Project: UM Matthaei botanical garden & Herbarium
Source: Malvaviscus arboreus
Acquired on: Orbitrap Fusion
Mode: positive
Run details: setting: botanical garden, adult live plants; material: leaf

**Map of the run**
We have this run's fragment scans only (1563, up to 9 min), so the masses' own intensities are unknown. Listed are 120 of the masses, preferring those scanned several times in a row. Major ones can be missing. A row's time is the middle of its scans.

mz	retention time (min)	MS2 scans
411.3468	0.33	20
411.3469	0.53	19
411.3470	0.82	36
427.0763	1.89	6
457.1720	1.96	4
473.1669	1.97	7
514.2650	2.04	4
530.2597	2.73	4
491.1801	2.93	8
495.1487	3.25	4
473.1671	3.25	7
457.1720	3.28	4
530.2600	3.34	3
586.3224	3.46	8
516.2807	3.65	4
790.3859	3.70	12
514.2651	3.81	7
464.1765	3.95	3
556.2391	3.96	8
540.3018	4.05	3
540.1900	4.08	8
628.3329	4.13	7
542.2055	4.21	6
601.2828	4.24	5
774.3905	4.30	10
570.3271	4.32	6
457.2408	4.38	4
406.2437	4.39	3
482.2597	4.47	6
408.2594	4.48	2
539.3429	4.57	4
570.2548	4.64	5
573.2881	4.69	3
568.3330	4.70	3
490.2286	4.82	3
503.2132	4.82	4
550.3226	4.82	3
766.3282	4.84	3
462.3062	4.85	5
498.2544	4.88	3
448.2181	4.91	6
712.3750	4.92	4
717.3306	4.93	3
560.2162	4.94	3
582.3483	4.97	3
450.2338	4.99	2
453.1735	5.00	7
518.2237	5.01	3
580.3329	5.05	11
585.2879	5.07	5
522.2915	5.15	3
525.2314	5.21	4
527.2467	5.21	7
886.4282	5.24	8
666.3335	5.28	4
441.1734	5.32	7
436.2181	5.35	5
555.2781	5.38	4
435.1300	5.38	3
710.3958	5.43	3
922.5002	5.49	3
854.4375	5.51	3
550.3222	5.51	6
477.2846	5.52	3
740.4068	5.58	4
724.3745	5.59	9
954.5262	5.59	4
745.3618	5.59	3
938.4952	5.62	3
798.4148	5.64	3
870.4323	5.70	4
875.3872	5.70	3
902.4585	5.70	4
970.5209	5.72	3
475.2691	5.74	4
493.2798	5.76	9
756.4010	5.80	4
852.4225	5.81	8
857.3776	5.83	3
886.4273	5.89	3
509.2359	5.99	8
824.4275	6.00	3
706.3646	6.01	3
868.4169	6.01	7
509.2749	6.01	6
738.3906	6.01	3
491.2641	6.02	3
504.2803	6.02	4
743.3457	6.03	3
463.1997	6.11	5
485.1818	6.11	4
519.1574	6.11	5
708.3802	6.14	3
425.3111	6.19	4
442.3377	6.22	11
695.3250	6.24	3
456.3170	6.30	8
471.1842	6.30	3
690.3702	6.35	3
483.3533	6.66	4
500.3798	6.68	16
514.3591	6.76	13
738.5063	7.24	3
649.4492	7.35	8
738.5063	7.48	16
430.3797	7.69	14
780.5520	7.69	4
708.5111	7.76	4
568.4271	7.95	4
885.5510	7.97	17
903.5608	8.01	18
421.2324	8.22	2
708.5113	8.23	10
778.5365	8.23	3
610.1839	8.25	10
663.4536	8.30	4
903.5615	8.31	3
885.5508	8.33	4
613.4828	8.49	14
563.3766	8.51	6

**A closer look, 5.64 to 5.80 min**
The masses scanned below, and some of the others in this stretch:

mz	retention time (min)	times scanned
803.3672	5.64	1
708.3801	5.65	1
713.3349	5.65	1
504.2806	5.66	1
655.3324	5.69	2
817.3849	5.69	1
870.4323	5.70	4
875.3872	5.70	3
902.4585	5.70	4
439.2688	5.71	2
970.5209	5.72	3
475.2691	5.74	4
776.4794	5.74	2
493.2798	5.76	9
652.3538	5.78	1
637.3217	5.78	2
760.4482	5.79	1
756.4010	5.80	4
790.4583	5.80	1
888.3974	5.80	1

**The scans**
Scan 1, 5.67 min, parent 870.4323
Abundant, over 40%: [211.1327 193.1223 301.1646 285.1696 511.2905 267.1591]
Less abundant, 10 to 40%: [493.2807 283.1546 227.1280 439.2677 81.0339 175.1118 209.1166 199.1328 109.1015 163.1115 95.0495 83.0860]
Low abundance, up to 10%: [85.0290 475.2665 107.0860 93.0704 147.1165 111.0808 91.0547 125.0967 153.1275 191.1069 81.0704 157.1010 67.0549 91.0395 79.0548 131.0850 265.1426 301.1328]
Tentative composition C39H68NO20+.
Peaks:
67.0549 = C5H7+
79.0548 = C6H7+
81.0339 = C5H5O+
81.0704 = C6H9+
83.0860 = C6H11+
85.0290 = C4H5O2+
91.0395 = C3H7O3+
91.0547 = C7H7+
93.0704 = C7H9+
95.0495 = C6H7O+
107.0860 = C8H11+
109.1015 = C8H13+
111.0808 = C7H11O+
125.0967 = C8H13O+
131.0850 = C10H11+
147.1165 = C11H15+
153.1275 = C10H17O+
157.1010 = C12H13+
163.1115 = C11H15O+
175.1118 = C12H15O+
191.1069 = C12H15O2+
193.1223 = C12H17O2+
199.1328 = C11H19O3+
209.1166 = C12H17O3+
211.1327 = C12H19O3+
227.1280 = C12H19O4+
265.1426 = C15H21O4+
267.1591 = C15H23O4+
283.1546 = C15H23O5+
285.1696 = C15H25O5+
301.1646 = C15H25O6+
439.2677 = C24H39O7+
493.2807 = C27H41O8+
511.2905 = C27H43O9+

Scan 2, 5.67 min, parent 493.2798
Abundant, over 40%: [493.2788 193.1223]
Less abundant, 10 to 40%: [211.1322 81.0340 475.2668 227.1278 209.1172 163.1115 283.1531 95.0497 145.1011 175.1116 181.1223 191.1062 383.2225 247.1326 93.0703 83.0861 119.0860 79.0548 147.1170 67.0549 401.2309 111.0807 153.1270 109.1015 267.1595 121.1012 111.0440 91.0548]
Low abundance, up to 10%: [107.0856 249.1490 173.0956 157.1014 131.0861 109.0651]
Tentative composition C27H41O8+.
Peaks:
67.0549 = C5H7+
79.0548 = C6H7+
81.0340 = C5H5O+
83.0861 = C6H11+
91.0548 = C7H7+
93.0703 = C7H9+
95.0497 = C6H7O+
107.0856 = C8H11+
109.0651 = C7H9O+
109.1015 = C8H13+
111.0440 = C6H7O2+
111.0807 = C7H11O+
119.0860 = C9H11+
121.1012 = C9H13+
131.0861 = C10H11+
145.1011 = C11H13+
147.1170 = C11H15+
153.1270 = C10H17O+
157.1014 = C12H13+
163.1115 = C11H15O+
173.0956 = C12H13O+
175.1116 = C12H15O+
181.1223 = C11H17O2+
191.1062 = C12H15O2+
193.1223 = C12H17O2+
209.1172 = C12H17O3+
211.1322 = C12H19O3+
227.1278 = C12H19O4+
247.1326 = C15H19O3+
249.1490 = C15H21O3+
267.1595 = C15H23O4+
283.1531 = C15H23O5+
383.2225 = C24H31O4+
401.2309 = C24H33O5+
493.2788 = C27H41O8+ precursor

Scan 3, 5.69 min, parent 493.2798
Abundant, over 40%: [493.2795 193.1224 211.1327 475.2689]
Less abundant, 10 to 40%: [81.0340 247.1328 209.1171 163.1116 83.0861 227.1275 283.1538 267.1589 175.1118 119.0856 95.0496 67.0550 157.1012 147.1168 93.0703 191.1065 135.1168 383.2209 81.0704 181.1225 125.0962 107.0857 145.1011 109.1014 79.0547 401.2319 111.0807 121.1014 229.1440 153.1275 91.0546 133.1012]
Tentative composition C27H41O8+.
Peaks:
67.0550 = C5H7+
79.0547 = C6H7+
81.0340 = C5H5O+
81.0704 = C6H9+
83.0861 = C6H11+
91.0546 = C7H7+
93.0703 = C7H9+
95.0496 = C6H7O+
107.0857 = C8H11+
109.1014 = C8H13+
111.0807 = C7H11O+
119.0856 = C9H11+
121.1014 = C9H13+
125.0962 = C8H13O+
133.1012 = C10H13+
135.1168 = C10H15+
145.1011 = C11H13+
147.1168 = C11H15+
153.1275 = C10H17O+
157.1012 = C12H13+
163.1116 = C11H15O+
175.1118 = C12H15O+
181.1225 = C11H17O2+
191.1065 = C12H15O2+
193.1224 = C12H17O2+
209.1171 = C12H17O3+
211.1327 = C12H19O3+
227.1275 = C12H19O4+
229.1440 = C12H21O4+
247.1328 = C15H19O3+
267.1589 = C15H23O4+
283.1538 = C15H23O5+
383.2209 = C24H31O4+
401.2319 = C24H33O5+
475.2689 = C27H39O7+
493.2795 = C27H41O8+ precursor

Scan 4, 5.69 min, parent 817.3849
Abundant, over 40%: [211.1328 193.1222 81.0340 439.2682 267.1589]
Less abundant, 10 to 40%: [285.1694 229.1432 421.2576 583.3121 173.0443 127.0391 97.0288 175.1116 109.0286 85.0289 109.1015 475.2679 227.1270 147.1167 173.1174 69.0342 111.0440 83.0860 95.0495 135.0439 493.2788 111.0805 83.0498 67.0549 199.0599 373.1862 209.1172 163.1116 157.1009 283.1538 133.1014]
Tentative composition C39H61O18+.
Peaks:
67.0549 = C5H7+
69.0342 = C4H5O+
81.0340 = C5H5O+
83.0498 = C5H7O+
83.0860 = C6H11+
85.0289 = C4H5O2+
95.0495 = C6H7O+
97.0288 = C5H5O2+
109.0286 = C6H5O2+
109.1015 = C8H13+
111.0440 = C6H7O2+
111.0805 = C7H11O+
127.0391 = C6H7O3+
133.1014 = C10H13+
135.0439 = C8H7O2+
147.1167 = C11H15+
157.1009 = C12H13+
163.1116 = C11H15O+
173.0443 = C7H9O5+
173.1174 = C9H17O3+
175.1116 = C12H15O+
193.1222 = C12H17O2+
199.0599 = C9H11O5+
209.1172 = C12H17O3+
211.1328 = C12H19O3+
227.1270 = C12H19O4+
229.1432 = C12H21O4+
267.1589 = C15H23O4+
283.1538 = C15H23O5+
285.1694 = C15H25O5+
373.1862 = C18H29O8+
421.2576 = C24H37O6+
439.2682 = C24H39O7+
475.2679 = C27H39O7+
493.2788 = C27H41O8+
583.3121 = C30H47O11+

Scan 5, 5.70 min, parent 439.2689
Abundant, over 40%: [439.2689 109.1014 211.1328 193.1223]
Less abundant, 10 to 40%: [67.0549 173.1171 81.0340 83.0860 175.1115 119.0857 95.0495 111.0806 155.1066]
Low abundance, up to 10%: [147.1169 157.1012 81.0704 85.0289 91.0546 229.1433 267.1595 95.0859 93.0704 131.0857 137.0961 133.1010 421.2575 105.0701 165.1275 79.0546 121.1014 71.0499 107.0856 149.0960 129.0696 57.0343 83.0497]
Composition C24H39O7+; not identified further.
Peaks:
67.0549 = C5H7+
79.0546 = C6H7+
81.0340 = C5H5O+
81.0704 = C6H9+
83.0860 = C6H11+
85.0289 = C4H5O2+
91.0546 = C7H7+
93.0704 = C7H9+
95.0495 = C6H7O+
95.0859 = C7H11+
105.0701 = C8H9+
109.1014 = C8H13+
111.0806 = C7H11O+
119.0857 = C9H11+
121.1014 = C9H13+
131.0857 = C10H11+
133.1010 = C10H13+
137.0961 = C9H13O+
147.1169 = C11H15+
155.1066 = C9H15O2+
157.1012 = C12H13+
165.1275 = C11H17O+
173.1171 = C9H17O3+
175.1115 = C12H15O+
193.1223 = C12H17O2+
211.1328 = C12H19O3+
229.1433 = C12H21O4+
267.1595 = C15H23O4+
421.2575 = C24H37O6+
439.2689 = C24H39O7+ precursor

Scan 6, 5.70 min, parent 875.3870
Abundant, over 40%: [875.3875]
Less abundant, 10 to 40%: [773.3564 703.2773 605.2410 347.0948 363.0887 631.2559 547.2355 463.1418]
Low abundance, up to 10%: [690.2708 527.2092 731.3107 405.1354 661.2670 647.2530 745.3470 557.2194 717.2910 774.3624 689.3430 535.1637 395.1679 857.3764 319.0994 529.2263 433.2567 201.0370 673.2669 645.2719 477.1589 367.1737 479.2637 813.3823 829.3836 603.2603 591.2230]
Losses from the precursor: H2O to 857.3764, CH2O2 to 829.3836. Formula: undetermined. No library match.

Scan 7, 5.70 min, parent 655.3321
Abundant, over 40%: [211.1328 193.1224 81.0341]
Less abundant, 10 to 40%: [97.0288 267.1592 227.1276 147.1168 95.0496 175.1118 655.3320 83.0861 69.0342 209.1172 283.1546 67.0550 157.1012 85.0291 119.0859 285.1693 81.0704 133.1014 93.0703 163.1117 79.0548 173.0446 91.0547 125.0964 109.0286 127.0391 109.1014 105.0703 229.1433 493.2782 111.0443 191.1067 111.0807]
Tentative composition C33H51O13+.
Peaks:
67.0550 = C5H7+
69.0342 = C4H5O+
79.0548 = C6H7+
81.0341 = C5H5O+
81.0704 = C6H9+
83.0861 = C6H11+
85.0291 = C4H5O2+
91.0547 = C7H7+
93.0703 = C7H9+
95.0496 = C6H7O+
97.0288 = C5H5O2+
105.0703 = C8H9+
109.0286 = C6H5O2+
109.1014 = C8H13+
111.0443 = C6H7O2+
111.0807 = C7H11O+
119.0859 = C9H11+
125.0964 = C8H13O+
127.0391 = C6H7O3+
133.1014 = C10H13+
147.1168 = C11H15+
157.1012 = C12H13+
163.1117 = C11H15O+
173.0446 = C7H9O5+
175.1118 = C12H15O+
191.1067 = C12H15O2+
193.1224 = C12H17O2+
209.1172 = C12H17O3+
211.1328 = C12H19O3+
227.1276 = C12H19O4+
229.1433 = C12H21O4+
267.1592 = C15H23O4+
283.1546 = C15H23O5+
285.1693 = C15H25O5+
493.2782 = C27H41O8+
655.3320 = C33H51O13+ precursor

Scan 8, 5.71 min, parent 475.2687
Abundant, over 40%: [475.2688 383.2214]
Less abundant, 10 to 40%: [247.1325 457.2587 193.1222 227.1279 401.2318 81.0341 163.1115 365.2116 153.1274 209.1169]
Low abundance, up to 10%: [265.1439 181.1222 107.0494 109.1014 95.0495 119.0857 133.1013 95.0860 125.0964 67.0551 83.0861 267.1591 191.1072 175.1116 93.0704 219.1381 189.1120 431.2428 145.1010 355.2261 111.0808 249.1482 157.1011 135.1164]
Composition C27H39O7+; not identified further.
Peaks:
67.0551 = C5H7+
81.0341 = C5H5O+
83.0861 = C6H11+
93.0704 = C7H9+
95.0495 = C6H7O+
95.0860 = C7H11+
107.0494 = C7H7O+
109.1014 = C8H13+
111.0808 = C7H11O+
119.0857 = C9H11+
125.0964 = C8H13O+
133.1013 = C10H13+
135.1164 = C10H15+
145.1010 = C11H13+
153.1274 = C10H17O+
157.1011 = C12H13+
163.1115 = C11H15O+
175.1116 = C12H15O+
181.1222 = C11H17O2+
189.1120 = C9H17O4+
191.1072 = C12H15O2+
193.1222 = C12H17O2+
209.1169 = C12H17O3+
219.1381 = C14H19O2+
227.1279 = C12H19O4+
247.1325 = C15H19O3+
249.1482 = C15H21O3+
265.1439 = C15H21O4+
267.1591 = C15H23O4+
355.2261 = C23H31O3+
365.2116 = C24H29O3+
383.2214 = C24H31O4+
401.2318 = C24H33O5+
431.2428 = C25H35O6+
457.2587 = C27H37O6+
475.2688 = C27H39O7+ precursor

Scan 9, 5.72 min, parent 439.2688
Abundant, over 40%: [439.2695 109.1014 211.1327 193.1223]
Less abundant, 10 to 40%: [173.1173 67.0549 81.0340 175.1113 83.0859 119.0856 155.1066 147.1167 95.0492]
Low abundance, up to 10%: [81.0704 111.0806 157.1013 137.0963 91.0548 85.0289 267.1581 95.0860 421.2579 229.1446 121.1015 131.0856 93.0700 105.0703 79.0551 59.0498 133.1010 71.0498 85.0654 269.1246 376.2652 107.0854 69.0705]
Composition C24H39O7+; not identified further.
Peaks:
67.0549 = C5H7+
79.0551 = C6H7+
81.0340 = C5H5O+
81.0704 = C6H9+
83.0859 = C6H11+
85.0289 = C4H5O2+
91.0548 = C7H7+
93.0700 = C7H9+
95.0492 = C6H7O+
95.0860 = C7H11+
105.0703 = C8H9+
109.1014 = C8H13+
111.0806 = C7H11O+
119.0856 = C9H11+
121.1015 = C9H13+
131.0856 = C10H11+
137.0963 = C9H13O+
147.1167 = C11H15+
155.1066 = C9H15O2+
157.1013 = C12H13+
173.1173 = C9H17O3+
175.1113 = C12H15O+
193.1223 = C12H17O2+
211.1327 = C12H19O3+
229.1446 = C12H21O4+
267.1581 = C15H23O4+
421.2579 = C24H37O6+
439.2695 = C24H39O7+ precursor

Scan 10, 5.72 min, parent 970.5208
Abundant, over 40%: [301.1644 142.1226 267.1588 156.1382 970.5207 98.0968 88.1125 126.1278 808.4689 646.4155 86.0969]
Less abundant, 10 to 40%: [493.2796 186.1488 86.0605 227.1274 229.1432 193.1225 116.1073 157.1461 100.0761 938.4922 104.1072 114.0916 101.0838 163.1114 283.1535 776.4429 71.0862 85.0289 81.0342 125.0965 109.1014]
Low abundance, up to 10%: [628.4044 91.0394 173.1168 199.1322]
Losses from the precursor: CH4O to 938.4922, C6H10O5 to 808.4689, C12H20O10 to 646.4155. Low-mass fragments fit 126.1278 C8H16N+, 125.0965 C8H13O+, 116.1073 C6H14NO+, 114.0916 C6H12NO+, 109.1014 C8H13+, 104.1072 C5H14NO+, 100.0761 C5H10NO+, 98.0968 C6H12N+, 91.0394 C3H7O3+, 88.1125 C5H14N+, 86.0969 C5H12N+, 86.0605 C4H8NO+, 85.0289 C4H5O2+, 81.0342 C5H5O+, 71.0862 C5H11+. Formula: undetermined. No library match.

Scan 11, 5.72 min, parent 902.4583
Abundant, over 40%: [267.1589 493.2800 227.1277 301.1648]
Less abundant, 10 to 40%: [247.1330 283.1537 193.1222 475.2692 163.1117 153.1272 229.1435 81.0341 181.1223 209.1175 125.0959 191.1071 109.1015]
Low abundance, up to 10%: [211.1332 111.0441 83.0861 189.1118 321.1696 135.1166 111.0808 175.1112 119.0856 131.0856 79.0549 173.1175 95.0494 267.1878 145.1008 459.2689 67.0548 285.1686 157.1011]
Low-mass fragments fit 173.1175 C9H17O3+, 145.1008 C11H13+, 135.1166 C10H15+, 131.0856 C10H11+, 119.0856 C9H11+, 111.0808 C7H11O+, 111.0441 C6H7O2+, 109.1015 C8H13+, 95.0494 C6H7O+, 83.0861 C6H11+, 81.0341 C5H5O+, 79.0549 C6H7+, 67.0548 C5H7+. Formula: undetermined. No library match.

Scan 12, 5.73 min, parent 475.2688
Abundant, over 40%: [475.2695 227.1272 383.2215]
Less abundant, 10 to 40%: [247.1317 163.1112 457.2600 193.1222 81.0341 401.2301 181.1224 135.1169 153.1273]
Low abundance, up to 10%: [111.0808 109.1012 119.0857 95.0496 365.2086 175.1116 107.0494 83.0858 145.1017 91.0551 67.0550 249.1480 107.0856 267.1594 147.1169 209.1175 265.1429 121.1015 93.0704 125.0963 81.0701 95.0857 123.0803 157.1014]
Composition C27H39O7+; not identified further.
Peaks:
67.0550 = C5H7+
81.0341 = C5H5O+
81.0701 = C6H9+
83.0858 = C6H11+
91.0551 = C7H7+
93.0704 = C7H9+
95.0496 = C6H7O+
95.0857 = C7H11+
107.0494 = C7H7O+
107.0856 = C8H11+
109.1012 = C8H13+
111.0808 = C7H11O+
119.0857 = C9H11+
121.1015 = C9H13+
123.0803 = C8H11O+
125.0963 = C8H13O+
135.1169 = C10H15+
145.1017 = C11H13+
147.1169 = C11H15+
153.1273 = C10H17O+
157.1014 = C12H13+
163.1112 = C11H15O+
175.1116 = C12H15O+
181.1224 = C11H17O2+
193.1222 = C12H17O2+
209.1175 = C12H17O3+
227.1272 = C12H19O4+
249.1480 = C15H21O3+
265.1429 = C15H21O4+
267.1594 = C15H23O4+
383.2215 = C24H31O4+
457.2600 = C27H37O6+
475.2695 = C27H39O7+ precursor

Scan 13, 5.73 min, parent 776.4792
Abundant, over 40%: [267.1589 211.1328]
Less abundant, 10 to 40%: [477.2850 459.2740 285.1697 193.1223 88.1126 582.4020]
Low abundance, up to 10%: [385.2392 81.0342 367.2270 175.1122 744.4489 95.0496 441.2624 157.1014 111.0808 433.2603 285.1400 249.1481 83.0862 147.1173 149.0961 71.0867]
Low-mass fragments fit 88.1126 C5H14N+, 81.0342 C5H5O+. Formula: undetermined. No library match.

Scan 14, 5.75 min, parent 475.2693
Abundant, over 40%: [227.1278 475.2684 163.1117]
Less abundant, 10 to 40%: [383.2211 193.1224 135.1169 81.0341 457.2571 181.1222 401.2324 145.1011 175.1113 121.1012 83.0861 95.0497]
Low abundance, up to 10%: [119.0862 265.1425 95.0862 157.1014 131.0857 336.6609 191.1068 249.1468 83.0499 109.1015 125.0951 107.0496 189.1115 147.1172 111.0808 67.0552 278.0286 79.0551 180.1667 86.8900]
Tentative composition C27H39O7+.
Peaks:
67.0552 = C5H7+
79.0551 = C6H7+
81.0341 = C5H5O+
83.0499 = C5H7O+
83.0861 = C6H11+
95.0497 = C6H7O+
95.0862 = C7H11+
107.0496 = C7H7O+
109.1015 = C8H13+
111.0808 = C7H11O+
119.0862 = C9H11+
121.1012 = C9H13+
131.0857 = C10H11+
135.1169 = C10H15+
145.1011 = C11H13+
147.1172 = C11H15+
157.1014 = C12H13+
163.1117 = C11H15O+
175.1113 = C12H15O+
181.1222 = C11H17O2+
189.1115 = C9H17O4+
191.1068 = C12H15O2+
193.1224 = C12H17O2+
227.1278 = C12H19O4+
265.1425 = C15H21O4+
383.2211 = C24H31O4+
401.2324 = C24H33O5+
457.2571 = C27H37O6+
475.2684 = C27H39O7+ precursor

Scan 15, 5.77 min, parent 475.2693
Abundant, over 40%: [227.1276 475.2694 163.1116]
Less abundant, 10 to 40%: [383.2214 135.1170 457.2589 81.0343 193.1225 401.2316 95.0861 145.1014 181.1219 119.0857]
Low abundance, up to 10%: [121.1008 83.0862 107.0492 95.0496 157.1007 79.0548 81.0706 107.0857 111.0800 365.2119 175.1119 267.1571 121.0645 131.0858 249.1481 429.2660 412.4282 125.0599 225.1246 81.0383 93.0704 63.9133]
Tentative composition C27H39O7+.
Peaks:
79.0548 = C6H7+
81.0343 = C5H5O+
81.0706 = C6H9+
83.0862 = C6H11+
93.0704 = C7H9+
95.0496 = C6H7O+
95.0861 = C7H11+
107.0492 = C7H7O+
107.0857 = C8H11+
111.0800 = C7H11O+
119.0857 = C9H11+
121.0645 = C8H9O+
121.1008 = C9H13+
125.0599 = C7H9O2+
131.0858 = C10H11+
135.1170 = C10H15+
145.1014 = C11H13+
157.1007 = C12H13+
163.1116 = C11H15O+
175.1119 = C12H15O+
181.1219 = C11H17O2+
193.1225 = C12H17O2+
227.1276 = C12H19O4+
249.1481 = C15H21O3+
365.2119 = C24H29O3+
383.2214 = C24H31O4+
401.2316 = C24H33O5+
429.2660 = C26H37O5+
457.2589 = C27H37O6+
475.2694 = C27H39O7+ precursor

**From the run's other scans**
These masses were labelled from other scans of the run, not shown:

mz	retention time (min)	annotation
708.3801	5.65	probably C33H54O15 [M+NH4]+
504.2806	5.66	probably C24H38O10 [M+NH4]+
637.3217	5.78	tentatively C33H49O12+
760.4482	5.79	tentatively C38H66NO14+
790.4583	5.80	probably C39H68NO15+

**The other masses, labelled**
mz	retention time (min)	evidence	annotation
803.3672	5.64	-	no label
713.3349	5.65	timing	probably [M+Na]+ of the molecule that gives 708.3801 (C33H54O15)
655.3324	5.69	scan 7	tentatively C33H51O13+
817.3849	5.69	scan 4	tentatively C39H61O18+
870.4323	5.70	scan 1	tentatively C39H68NO20+
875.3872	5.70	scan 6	no label
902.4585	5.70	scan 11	no label
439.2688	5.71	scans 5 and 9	C24H39O7+
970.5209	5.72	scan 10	no label
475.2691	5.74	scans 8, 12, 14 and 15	C27H39O7+
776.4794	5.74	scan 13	no label
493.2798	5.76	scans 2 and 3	tentatively C27H41O8+
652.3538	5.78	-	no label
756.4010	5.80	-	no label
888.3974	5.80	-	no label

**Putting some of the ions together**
- At 5.65 min, 2 masses probably come from one molecule, C33H54O15: 708.3801 [M+NH4]+ and 713.3349 [M+Na]+.